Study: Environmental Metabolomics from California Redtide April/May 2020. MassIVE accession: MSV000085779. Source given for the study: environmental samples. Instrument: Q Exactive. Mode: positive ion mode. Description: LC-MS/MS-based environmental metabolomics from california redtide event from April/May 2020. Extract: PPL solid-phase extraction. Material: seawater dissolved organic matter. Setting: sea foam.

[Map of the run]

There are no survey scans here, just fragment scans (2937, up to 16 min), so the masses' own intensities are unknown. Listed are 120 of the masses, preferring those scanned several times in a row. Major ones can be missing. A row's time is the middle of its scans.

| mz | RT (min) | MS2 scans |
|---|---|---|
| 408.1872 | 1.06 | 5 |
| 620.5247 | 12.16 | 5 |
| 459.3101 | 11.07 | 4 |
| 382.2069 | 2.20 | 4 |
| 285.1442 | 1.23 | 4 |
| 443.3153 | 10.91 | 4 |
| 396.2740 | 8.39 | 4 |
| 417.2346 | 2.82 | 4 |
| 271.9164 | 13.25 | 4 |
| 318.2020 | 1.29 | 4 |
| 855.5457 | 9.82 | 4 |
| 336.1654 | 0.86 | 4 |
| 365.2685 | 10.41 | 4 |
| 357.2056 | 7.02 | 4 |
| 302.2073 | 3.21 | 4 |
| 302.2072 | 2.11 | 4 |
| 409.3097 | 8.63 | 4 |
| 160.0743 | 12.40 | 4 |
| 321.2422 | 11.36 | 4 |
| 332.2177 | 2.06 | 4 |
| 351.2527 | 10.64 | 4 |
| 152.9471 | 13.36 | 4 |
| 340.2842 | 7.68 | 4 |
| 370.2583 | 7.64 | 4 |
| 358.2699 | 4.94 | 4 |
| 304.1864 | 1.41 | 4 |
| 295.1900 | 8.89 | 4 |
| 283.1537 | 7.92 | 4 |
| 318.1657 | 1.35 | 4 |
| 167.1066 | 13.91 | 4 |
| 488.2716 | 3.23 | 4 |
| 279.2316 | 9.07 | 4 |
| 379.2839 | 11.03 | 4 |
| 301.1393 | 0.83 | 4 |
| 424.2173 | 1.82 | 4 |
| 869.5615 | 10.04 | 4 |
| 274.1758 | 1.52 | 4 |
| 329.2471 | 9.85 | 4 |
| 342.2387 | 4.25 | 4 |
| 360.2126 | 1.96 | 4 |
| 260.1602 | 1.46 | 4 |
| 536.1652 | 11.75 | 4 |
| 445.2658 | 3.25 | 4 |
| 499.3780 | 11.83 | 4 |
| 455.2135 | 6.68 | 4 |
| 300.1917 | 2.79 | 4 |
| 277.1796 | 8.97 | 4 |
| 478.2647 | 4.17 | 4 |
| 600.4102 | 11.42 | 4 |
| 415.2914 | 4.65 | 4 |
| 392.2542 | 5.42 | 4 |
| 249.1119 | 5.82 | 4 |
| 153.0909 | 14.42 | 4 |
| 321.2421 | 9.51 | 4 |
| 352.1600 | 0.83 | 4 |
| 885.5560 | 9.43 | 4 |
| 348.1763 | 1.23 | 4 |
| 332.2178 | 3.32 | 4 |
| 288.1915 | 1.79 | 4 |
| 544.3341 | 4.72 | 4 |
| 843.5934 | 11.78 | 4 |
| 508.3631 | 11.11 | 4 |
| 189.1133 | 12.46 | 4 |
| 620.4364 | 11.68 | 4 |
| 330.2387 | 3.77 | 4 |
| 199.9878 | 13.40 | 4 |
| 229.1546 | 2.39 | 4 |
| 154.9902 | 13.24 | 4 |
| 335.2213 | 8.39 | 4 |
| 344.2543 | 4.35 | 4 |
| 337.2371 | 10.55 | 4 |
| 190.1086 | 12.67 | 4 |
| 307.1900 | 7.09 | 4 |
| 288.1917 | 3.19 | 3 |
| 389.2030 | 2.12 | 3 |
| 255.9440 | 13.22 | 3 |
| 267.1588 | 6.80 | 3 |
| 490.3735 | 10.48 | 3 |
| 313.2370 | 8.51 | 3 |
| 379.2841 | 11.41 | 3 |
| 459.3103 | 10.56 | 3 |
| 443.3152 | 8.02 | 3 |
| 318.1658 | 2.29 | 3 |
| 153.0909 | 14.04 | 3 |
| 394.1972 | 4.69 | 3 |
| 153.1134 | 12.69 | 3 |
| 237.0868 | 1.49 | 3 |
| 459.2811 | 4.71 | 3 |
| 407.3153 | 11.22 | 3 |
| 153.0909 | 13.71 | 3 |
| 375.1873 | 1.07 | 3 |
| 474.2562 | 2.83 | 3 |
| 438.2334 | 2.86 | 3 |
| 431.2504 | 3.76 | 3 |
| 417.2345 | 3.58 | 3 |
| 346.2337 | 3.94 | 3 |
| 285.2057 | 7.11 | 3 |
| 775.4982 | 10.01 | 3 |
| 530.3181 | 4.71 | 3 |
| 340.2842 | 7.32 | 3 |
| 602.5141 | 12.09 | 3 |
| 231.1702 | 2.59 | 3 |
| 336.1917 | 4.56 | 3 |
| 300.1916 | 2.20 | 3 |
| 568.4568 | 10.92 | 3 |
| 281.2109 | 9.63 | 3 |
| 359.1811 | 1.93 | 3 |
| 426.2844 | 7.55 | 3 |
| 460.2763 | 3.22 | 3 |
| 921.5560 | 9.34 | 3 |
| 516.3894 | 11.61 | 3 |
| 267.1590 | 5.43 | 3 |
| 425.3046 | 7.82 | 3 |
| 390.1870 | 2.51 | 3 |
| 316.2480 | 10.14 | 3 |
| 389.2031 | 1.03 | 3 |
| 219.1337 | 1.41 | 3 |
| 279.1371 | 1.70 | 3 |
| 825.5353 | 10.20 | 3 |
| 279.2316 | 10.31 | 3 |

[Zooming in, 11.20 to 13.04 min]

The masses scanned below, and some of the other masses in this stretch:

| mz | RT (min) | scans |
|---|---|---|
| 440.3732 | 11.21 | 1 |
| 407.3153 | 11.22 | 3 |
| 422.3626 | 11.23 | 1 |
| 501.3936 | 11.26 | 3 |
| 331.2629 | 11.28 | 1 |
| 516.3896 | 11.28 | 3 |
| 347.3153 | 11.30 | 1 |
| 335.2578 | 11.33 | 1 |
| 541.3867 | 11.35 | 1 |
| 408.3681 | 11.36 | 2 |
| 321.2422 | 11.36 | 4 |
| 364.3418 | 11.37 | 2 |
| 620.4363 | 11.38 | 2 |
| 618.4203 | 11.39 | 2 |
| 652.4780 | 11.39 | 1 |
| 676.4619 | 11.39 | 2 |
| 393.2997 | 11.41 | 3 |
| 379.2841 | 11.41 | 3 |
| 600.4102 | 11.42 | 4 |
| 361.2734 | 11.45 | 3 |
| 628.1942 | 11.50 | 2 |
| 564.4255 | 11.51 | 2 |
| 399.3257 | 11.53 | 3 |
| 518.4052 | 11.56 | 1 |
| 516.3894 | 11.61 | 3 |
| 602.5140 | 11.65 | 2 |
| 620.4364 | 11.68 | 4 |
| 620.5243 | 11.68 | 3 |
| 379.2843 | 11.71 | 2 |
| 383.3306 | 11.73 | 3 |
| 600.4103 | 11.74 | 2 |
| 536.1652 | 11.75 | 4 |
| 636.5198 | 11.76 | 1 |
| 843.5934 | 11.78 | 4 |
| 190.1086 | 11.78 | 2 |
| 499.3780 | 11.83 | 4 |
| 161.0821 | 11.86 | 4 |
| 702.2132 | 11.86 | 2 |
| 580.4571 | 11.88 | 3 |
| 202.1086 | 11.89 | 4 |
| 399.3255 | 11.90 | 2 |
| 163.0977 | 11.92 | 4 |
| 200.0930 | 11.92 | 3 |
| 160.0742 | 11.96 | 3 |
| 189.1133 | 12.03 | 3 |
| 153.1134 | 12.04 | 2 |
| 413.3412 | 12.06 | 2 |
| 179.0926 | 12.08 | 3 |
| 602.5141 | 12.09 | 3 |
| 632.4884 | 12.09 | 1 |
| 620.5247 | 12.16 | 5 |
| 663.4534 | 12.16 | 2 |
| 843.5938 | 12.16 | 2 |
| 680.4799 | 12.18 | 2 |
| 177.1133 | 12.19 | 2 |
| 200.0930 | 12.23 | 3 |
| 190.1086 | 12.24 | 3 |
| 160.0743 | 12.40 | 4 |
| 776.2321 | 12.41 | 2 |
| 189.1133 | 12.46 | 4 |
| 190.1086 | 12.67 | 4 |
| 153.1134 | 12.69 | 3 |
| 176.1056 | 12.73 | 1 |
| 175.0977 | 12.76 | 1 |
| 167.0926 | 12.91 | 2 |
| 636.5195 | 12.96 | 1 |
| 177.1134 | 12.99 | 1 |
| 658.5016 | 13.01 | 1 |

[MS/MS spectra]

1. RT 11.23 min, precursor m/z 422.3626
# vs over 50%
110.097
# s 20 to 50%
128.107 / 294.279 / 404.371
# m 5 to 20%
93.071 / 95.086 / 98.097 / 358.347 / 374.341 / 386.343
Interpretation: Ion formula probably C26H48NO3+. Estimated probability 0.88.
Annotated peaks:
386.343: C26H44NO+
358.347: C25H44N+
294.279: C19H36NO+
128.107: C7H14NO+
110.097: C7H12N+
98.097: C6H12N+
95.086: C7H11+
93.071: C7H9+
Chance of each structure for C26H44O3 [M+NH4]+:
CC(O)CCCC(C)C1CCC2C(=CC=C3CC(O)C(C)C(O)C3)CCCC21C, p=0.06
CC(CCCC(C)(C)O)C1CCC2C(=CC=C3CC(O)CC(O)C3)CCCC21C, p=0.05
other, p=0.89

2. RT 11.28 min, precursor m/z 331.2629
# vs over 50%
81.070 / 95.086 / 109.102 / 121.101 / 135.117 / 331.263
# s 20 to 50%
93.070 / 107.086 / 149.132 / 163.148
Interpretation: A weak lead: FA 22:4;O, C22H36O3, [M+H-H2O]+. Estimated probability 0.81.
Annotated peaks:
331.263: C22H35O2+ (precursor)
163.148: C12H19+
149.132: C11H17+
135.117: C10H15+
109.102: C8H13+
107.086: C8H11+
95.086: C7H11+
93.070: C7H9+
81.070: C6H9+

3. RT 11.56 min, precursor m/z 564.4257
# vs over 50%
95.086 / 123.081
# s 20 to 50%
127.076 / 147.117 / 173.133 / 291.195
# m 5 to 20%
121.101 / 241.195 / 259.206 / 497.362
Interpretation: Tentatively C=CC=CC(C)C1OC(=O)C=CC=CC(C)C(O)CC(OC)C=CC(C)C(O)C(C)CC(C)CCC(O)C1C or a related isomer (C33H54O6, [M+NH4]+). Estimated probability 0.50.
Annotated peaks:
497.362: C32H49O4+
291.195: C18H27O3+
259.206: C18H27O+
241.195: C18H25+
173.133: C13H17+
147.117: C11H15+
127.076: C7H11O2+
95.086: C7H11+
Chance of each structure for C33H54O6 [M+NH4]+:
C=CC=CC(C)C1OC(=O)C=CC=CC(C)C(O)CC(OC)C=CC(C)C(O)C(C)CC(C)CCC(O)C1C, p=0.12
25-O-methyl-FD-892, COC(C)C(C)C(O)C(C)C(O)CC=CCC(C)C1CC=CCCC=CC(O)C(C)C=C(C)C=C(C)C(=O)O1, p=0.04
other, p=0.84

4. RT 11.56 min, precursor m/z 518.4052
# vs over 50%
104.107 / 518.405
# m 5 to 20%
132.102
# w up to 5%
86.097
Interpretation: Tentatively LDGCC 18:0, CCCCCCCCCCCCCCCCCC(=O)OCC(O)COC(OCC[N+](C)(C)C)C(=O)[O-] or a related isomer (C28H55NO7, [M+H]+). Estimated probability 0.61.
Annotated peaks:
518.405: C28H56NO7+ (precursor)
132.102: C6H14NO2+
104.107: C5H14NO+

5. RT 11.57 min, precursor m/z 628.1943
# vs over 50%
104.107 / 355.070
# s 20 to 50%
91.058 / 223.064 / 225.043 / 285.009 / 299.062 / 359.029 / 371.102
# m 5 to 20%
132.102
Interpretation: Reads as siloxane background ion. Estimated probability 0.95.

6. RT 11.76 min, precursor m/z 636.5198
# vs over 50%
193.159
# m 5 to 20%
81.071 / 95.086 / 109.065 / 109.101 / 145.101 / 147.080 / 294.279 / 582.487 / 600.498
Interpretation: Ion C38H70NO6+, likely [M+H]+ of C38H69NO6; structure open. Estimated probability 0.85.
Annotated peaks:
600.498: C38H66NO4+
294.279: C19H36NO+
193.159: C13H21O+
147.080: C10H11O+
109.101: C8H13+
109.065: C7H9O+
95.086: C7H11+
81.071: C6H9+

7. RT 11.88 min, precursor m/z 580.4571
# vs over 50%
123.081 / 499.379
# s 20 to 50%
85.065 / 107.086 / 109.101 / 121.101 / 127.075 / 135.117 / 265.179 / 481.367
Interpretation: Formula only (level 4): C34H58O6, [M+NH4]+.
Annotated peaks:
499.379: C32H51O4+
481.367: C32H49O3+
135.117: C10H15+
127.075: C7H11O2+
109.101: C8H13+
107.086: C8H11+
85.065: C5H9O+

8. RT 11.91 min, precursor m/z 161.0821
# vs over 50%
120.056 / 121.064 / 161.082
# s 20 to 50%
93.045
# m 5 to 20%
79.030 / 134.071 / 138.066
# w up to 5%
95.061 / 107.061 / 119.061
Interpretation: Ion formula C8H9N4+; adduct and structure open. Estimated probability 1.00.
Annotated peaks:
161.082: C8H9N4+ (precursor)
134.071: C7H8N3+
121.064: C6H7N3+•
120.056: C6H6N3+
119.061: C7H7N2+
107.061: C6H7N2+
93.045: C5H5N2+
79.030: C4H3N2+

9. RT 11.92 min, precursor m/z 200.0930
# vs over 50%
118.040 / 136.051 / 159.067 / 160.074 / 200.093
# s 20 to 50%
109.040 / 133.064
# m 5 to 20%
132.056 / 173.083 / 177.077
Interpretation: Ion formula C10H10N5+; adduct and structure open. Estimated probability 0.93.
Annotated peaks:
200.093: C10H10N5+ (precursor)
173.083: C9H9N4+
160.074: C8H8N4+•
159.067: C8H7N4+
133.064: C7H7N3+•
132.056: C7H6N3+
118.040: C6H4N3+

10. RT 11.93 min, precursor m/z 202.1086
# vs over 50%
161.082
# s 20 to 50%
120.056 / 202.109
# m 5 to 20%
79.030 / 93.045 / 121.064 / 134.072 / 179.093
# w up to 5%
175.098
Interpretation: Ion formula C10H12N5+; adduct and structure open. Estimated probability 0.99.
Annotated peaks:
202.109: C10H12N5+ (precursor)
161.082: C8H9N4+
134.072: C7H8N3+
120.056: C6H6N3+
93.045: C5H5N2+
79.030: C4H3N2+

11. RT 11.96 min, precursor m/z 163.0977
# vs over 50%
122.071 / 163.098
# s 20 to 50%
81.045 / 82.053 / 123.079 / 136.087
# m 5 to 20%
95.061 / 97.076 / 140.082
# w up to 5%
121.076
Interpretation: Ion formula C8H11N4+; adduct and structure open. Estimated probability 1.00.
Annotated peaks:
163.098: C8H11N4+ (precursor)
136.087: C7H10N3+
122.071: C6H8N3+
121.076: C7H9N2+
97.076: C5H9N2+
95.061: C5H7N2+
81.045: C4H5N2+

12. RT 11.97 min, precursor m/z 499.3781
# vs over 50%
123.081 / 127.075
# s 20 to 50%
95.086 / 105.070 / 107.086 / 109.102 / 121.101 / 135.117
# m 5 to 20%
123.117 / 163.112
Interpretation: Ion formula C32H51O4+; adduct and structure open. Estimated probability 1.00.
Annotated peaks:
163.112: C11H15O+
135.117: C10H15+
127.075: C7H11O2+
123.117: C9H15+
109.102: C8H13+
107.086: C8H11+
105.070: C8H9+
95.086: C7H11+

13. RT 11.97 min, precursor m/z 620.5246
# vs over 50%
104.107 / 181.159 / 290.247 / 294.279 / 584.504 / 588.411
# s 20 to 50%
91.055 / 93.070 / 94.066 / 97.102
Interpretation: Ion formula C38H70NO5+; adduct and structure open. Estimated probability 0.98.
Annotated peaks:
584.504: C38H66NO3+
294.279: C19H36NO+
290.247: C19H32NO+
181.159: C12H21O+
104.107: C5H14NO+
97.102: C7H13+
94.066: C6H8N+
93.070: C7H9+
91.055: C7H7+

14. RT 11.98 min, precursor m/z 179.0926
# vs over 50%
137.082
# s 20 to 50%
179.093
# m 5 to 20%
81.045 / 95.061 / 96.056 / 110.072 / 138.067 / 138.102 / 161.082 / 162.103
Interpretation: Ion formula C8H11N4O+; adduct and structure open. Estimated probability 0.96.
Annotated peaks:
179.093: C8H11N4O+ (precursor)
161.082: C8H9N4+
138.067: C6H8N3O+
137.082: C6H9N4+
110.072: C5H8N3+
96.056: C4H6N3+
95.061: C5H7N2+
81.045: C4H5N2+

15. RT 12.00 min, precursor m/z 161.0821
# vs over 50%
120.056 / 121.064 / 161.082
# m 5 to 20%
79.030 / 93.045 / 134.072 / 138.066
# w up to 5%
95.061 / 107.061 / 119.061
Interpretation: Ion formula C8H9N4+; adduct and structure open. Estimated probability 1.00.
Annotated peaks:
161.082: C8H9N4+ (precursor)
134.072: C7H8N3+
121.064: C6H7N3+•
120.056: C6H6N3+
119.061: C7H7N2+
107.061: C6H7N2+
93.045: C5H5N2+
79.030: C4H3N2+

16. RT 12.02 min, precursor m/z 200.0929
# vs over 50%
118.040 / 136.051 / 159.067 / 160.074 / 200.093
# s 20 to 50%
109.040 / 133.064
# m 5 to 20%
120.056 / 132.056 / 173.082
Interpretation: Ion formula C10H10N5+; adduct and structure open. Estimated probability 0.93.
Annotated peaks:
200.093: C10H10N5+ (precursor)
173.082: C9H9N4+
160.074: C8H8N4+•
159.067: C8H7N4+
133.064: C7H7N3+•
132.056: C7H6N3+
120.056: C6H6N3+
118.040: C6H4N3+

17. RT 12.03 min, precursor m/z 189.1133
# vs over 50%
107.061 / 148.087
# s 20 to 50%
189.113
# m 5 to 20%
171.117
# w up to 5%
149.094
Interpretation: Ion formula C10H13N4+; adduct and structure open. Estimated probability 0.99.
Annotated peaks:
189.113: C10H13N4+ (precursor)
148.087: C8H10N3+
107.061: C6H7N2+

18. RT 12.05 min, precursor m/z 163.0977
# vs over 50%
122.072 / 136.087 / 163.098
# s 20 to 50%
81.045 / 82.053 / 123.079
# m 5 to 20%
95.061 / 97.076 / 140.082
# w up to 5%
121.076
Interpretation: Ion formula C8H11N4+; adduct and structure open. Estimated probability 1.00.
Annotated peaks:
163.098: C8H11N4+ (precursor)
136.087: C7H10N3+
122.072: C6H8N3+
97.076: C5H9N2+
95.061: C5H7N2+
81.045: C4H5N2+

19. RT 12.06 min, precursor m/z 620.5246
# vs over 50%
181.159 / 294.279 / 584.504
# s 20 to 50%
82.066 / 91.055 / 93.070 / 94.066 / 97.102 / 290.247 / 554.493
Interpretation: Ion formula C38H70NO5+; adduct and structure open. Estimated probability 0.98.
Annotated peaks:
584.504: C38H66NO3+
554.493: C37H64NO2+
294.279: C19H36NO+
290.247: C19H32NO+
181.159: C12H21O+
97.102: C7H13+
94.066: C6H8N+
93.070: C7H9+
91.055: C7H7+
82.066: C5H8N+

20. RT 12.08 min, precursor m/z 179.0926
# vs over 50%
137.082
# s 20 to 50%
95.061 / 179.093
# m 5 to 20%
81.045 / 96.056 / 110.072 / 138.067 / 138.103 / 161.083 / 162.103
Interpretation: Ion formula C8H11N4O+; adduct and structure open. Estimated probability 0.99.
Annotated peaks:
179.093: C8H11N4O+ (precursor)
161.083: C8H9N4+
138.067: C6H8N3O+
137.082: C6H9N4+
110.072: C5H8N3+
96.056: C4H6N3+
95.061: C5H7N2+
81.045: C4H5N2+

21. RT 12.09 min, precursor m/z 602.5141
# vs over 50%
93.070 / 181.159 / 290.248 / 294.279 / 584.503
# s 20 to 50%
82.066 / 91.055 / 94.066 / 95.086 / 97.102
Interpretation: Ion formula probably C38H68NO4+. Estimated probability 0.81.
Annotated peaks:
584.503: C38H66NO3+
294.279: C19H36NO+
290.248: C19H32NO+
181.159: C12H21O+
97.102: C7H13+
95.086: C7H11+
94.066: C6H8N+
93.070: C7H9+
91.055: C7H7+
82.066: C5H8N+

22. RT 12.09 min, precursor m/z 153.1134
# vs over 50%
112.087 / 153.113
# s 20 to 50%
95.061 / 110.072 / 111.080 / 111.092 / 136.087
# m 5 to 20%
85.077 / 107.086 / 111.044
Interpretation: Ion formula C7H13N4+; adduct and structure open. Estimated probability 1.00.
Annotated peaks:
153.113: C7H13N4+ (precursor)
136.087: C7H10N3+
112.087: C5H10N3+
111.092: C6H11N2+
110.072: C5H8N3+
95.061: C5H7N2+
85.077: C4H9N2+

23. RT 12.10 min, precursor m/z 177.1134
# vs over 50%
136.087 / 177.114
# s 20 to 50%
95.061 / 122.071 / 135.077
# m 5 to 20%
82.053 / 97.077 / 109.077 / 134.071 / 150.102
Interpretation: Ion formula C9H13N4+; adduct and structure open. Estimated probability 1.00.
Annotated peaks:
177.114: C9H13N4+ (precursor)
150.102: C8H12N3+
136.087: C7H10N3+
134.071: C7H8N3+
122.071: C6H8N3+
109.077: C6H9N2+
97.077: C5H9N2+
95.061: C5H7N2+

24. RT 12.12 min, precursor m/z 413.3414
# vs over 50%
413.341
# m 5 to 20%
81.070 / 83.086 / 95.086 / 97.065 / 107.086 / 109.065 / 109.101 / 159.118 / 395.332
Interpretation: Ion formula C28H45O2+; adduct and structure open. Estimated probability 1.00. Likely class: Steroids and steroid derivatives.
Annotated peaks:
413.341: C28H45O2+ (precursor)
395.332: C28H43O+
159.118: C12H15+
109.101: C8H13+
109.065: C7H9O+
107.086: C8H11+
97.065: C6H9O+
95.086: C7H11+
83.086: C6H11+
81.070: C6H9+

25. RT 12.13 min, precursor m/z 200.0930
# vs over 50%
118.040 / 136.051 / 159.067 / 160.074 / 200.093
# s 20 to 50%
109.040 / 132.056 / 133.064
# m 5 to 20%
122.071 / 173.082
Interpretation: Ion formula C10H10N5+; adduct and structure open. Estimated probability 0.93.
Annotated peaks:
200.093: C10H10N5+ (precursor)
173.082: C9H9N4+
160.074: C8H8N4+•
159.067: C8H7N4+
133.064: C7H7N3+•
132.056: C7H6N3+
122.071: C6H8N3+
118.040: C6H4N3+

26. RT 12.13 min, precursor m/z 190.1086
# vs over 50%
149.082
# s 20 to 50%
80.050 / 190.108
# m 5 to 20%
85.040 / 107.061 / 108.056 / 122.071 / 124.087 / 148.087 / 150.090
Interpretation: Ion formula C9H12N5+; adduct and structure open. Estimated probability 0.99.
Annotated peaks:
190.108: C9H12N5+ (precursor)
149.082: C7H9N4+
148.087: C8H10N3+
124.087: C6H10N3+
122.071: C6H8N3+
108.056: C5H6N3+
107.061: C6H7N2+
80.050: C5H6N+

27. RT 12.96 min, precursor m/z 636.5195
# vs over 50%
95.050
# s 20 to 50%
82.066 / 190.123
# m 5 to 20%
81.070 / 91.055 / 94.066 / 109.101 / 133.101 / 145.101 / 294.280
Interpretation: Candidate ion formulas, none certain: C38H70NO6+ 0.85. If C38H70NO6+: assigned product ions: 294.280 C19H36NO+, 190.123 C12H16NO+, 109.101 C8H13+, 95.050 C6H7O+, 91.055 C7H7+, 81.070 C6H9+.

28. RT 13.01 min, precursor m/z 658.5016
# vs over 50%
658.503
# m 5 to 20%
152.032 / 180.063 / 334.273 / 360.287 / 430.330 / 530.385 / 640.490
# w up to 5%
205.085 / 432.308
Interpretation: Candidate ion formulas, none certain: C38H69NNaO6+ 0.14.

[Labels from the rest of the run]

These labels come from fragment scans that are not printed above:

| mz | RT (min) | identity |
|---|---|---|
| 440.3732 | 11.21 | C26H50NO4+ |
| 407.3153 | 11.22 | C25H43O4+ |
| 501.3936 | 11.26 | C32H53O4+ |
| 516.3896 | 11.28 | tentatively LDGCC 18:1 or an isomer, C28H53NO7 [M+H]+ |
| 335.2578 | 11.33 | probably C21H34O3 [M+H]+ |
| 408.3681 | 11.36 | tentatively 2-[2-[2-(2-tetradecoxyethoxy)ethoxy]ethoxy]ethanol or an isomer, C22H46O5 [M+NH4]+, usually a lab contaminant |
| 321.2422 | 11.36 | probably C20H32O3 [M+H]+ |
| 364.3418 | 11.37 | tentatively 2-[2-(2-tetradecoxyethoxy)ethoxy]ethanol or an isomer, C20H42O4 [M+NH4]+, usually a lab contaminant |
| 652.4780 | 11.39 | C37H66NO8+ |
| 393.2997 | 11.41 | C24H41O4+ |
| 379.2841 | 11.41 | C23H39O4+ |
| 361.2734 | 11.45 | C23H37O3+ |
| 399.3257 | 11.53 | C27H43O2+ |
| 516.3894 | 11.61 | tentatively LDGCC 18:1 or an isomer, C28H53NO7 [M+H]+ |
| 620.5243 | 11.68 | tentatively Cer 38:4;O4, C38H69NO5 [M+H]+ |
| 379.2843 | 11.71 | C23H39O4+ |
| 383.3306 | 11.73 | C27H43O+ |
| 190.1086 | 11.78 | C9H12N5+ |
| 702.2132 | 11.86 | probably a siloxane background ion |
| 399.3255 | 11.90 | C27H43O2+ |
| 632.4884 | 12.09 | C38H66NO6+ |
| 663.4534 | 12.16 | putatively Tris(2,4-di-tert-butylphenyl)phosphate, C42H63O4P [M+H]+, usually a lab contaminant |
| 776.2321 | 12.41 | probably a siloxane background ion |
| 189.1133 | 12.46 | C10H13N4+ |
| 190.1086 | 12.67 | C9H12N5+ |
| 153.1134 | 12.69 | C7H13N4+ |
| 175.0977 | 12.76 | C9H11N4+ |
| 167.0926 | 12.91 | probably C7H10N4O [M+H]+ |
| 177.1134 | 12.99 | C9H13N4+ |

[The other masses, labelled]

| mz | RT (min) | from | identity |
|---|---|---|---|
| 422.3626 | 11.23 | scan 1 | tentatively C26H48NO3+ |
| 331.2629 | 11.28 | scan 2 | tentatively FA 22:4;O, C22H36O3 [M+H-H2O]+ |
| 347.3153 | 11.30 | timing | probably [M+H]+ of the molecule that gives 364.3418 (tentatively 2-[2-(2-tetradecoxyethoxy)ethoxy]ethanol or an isomer), usually a lab contaminant |
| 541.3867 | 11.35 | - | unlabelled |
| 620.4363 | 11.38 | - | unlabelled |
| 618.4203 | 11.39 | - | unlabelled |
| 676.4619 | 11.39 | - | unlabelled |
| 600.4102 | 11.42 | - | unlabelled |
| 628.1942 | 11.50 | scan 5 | probably a siloxane background ion |
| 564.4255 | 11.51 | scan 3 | tentatively C=CC=CC(C)C1OC(=O)C=CC=CC(C)C(O)CC(OC)C=CC(C)C(O)C(C)CC(C)CCC(O)C1C or an isomer, C33H54O6 [M+NH4]+ |
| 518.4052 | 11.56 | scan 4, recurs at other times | tentatively LDGCC 18:0 or an isomer, C28H55NO7 [M+H]+ (perhaps background, or a peak's tail) |
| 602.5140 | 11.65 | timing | probably [M+H-H2O]+ of the molecule that gives 620.5243 (tentatively Cer 38:4;O4) |
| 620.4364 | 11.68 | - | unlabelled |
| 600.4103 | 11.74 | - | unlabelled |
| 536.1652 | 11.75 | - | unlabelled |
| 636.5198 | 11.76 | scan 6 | probably C38H69NO6 [M+H]+ |
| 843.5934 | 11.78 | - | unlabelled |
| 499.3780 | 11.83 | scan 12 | C32H51O4+ |
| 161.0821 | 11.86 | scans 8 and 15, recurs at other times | C8H9N4+ (perhaps background, or a peak's tail) |
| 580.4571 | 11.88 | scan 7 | probably C34H58O6 [M+NH4]+ |
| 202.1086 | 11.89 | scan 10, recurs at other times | C10H12N5+ (perhaps background, or a peak's tail) |
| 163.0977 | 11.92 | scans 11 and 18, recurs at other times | C8H11N4+ (perhaps background, or a peak's tail) |
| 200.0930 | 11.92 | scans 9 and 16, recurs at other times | C10H10N5+ (perhaps background, or a peak's tail) |
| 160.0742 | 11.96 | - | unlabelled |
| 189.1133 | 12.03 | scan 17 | C10H13N4+ |
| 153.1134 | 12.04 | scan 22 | C7H13N4+ |
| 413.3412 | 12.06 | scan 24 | C28H45O2+ |
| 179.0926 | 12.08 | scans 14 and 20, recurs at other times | C8H11N4O+ (perhaps background, or a peak's tail) |
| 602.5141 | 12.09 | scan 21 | tentatively C38H68NO4+ |
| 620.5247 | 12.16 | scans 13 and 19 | C38H70NO5+ |
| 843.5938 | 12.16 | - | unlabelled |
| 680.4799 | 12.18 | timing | probably [M+NH4]+ of the molecule that gives 663.4534 (putatively Tris(2,4-di-tert-butylphenyl)phosphate), usually a lab contaminant |
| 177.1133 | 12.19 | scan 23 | C9H13N4+ |
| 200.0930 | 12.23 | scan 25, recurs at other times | C10H10N5+ (perhaps background, or a peak's tail) |
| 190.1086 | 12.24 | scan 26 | C9H12N5+ |
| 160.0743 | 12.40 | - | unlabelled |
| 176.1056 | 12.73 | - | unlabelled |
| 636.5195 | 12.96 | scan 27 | unlabelled |
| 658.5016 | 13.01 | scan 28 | unlabelled |

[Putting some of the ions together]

- At 11.37 min, 2 masses probably come from one molecule, tentatively 2-[2-(2-tetradecoxyethoxy)ethoxy]ethanol or an isomer (C20H42O4), usually a lab contaminant: 364.3418 [M+NH4]+ and 347.3153 [M+H]+.
- At 11.68 min, 2 masses probably come from one molecule, tentatively Cer 38:4;O4 (C38H69NO5): 620.5243 [M+H]+ and 602.5140 [M+H-H2O]+.
- At 12.16 min, 2 masses probably come from one molecule, putatively Tris(2,4-di-tert-butylphenyl)phosphate (C42H63O4P), usually a lab contaminant: 663.4534 [M+H]+ and 680.4799 [M+NH4]+.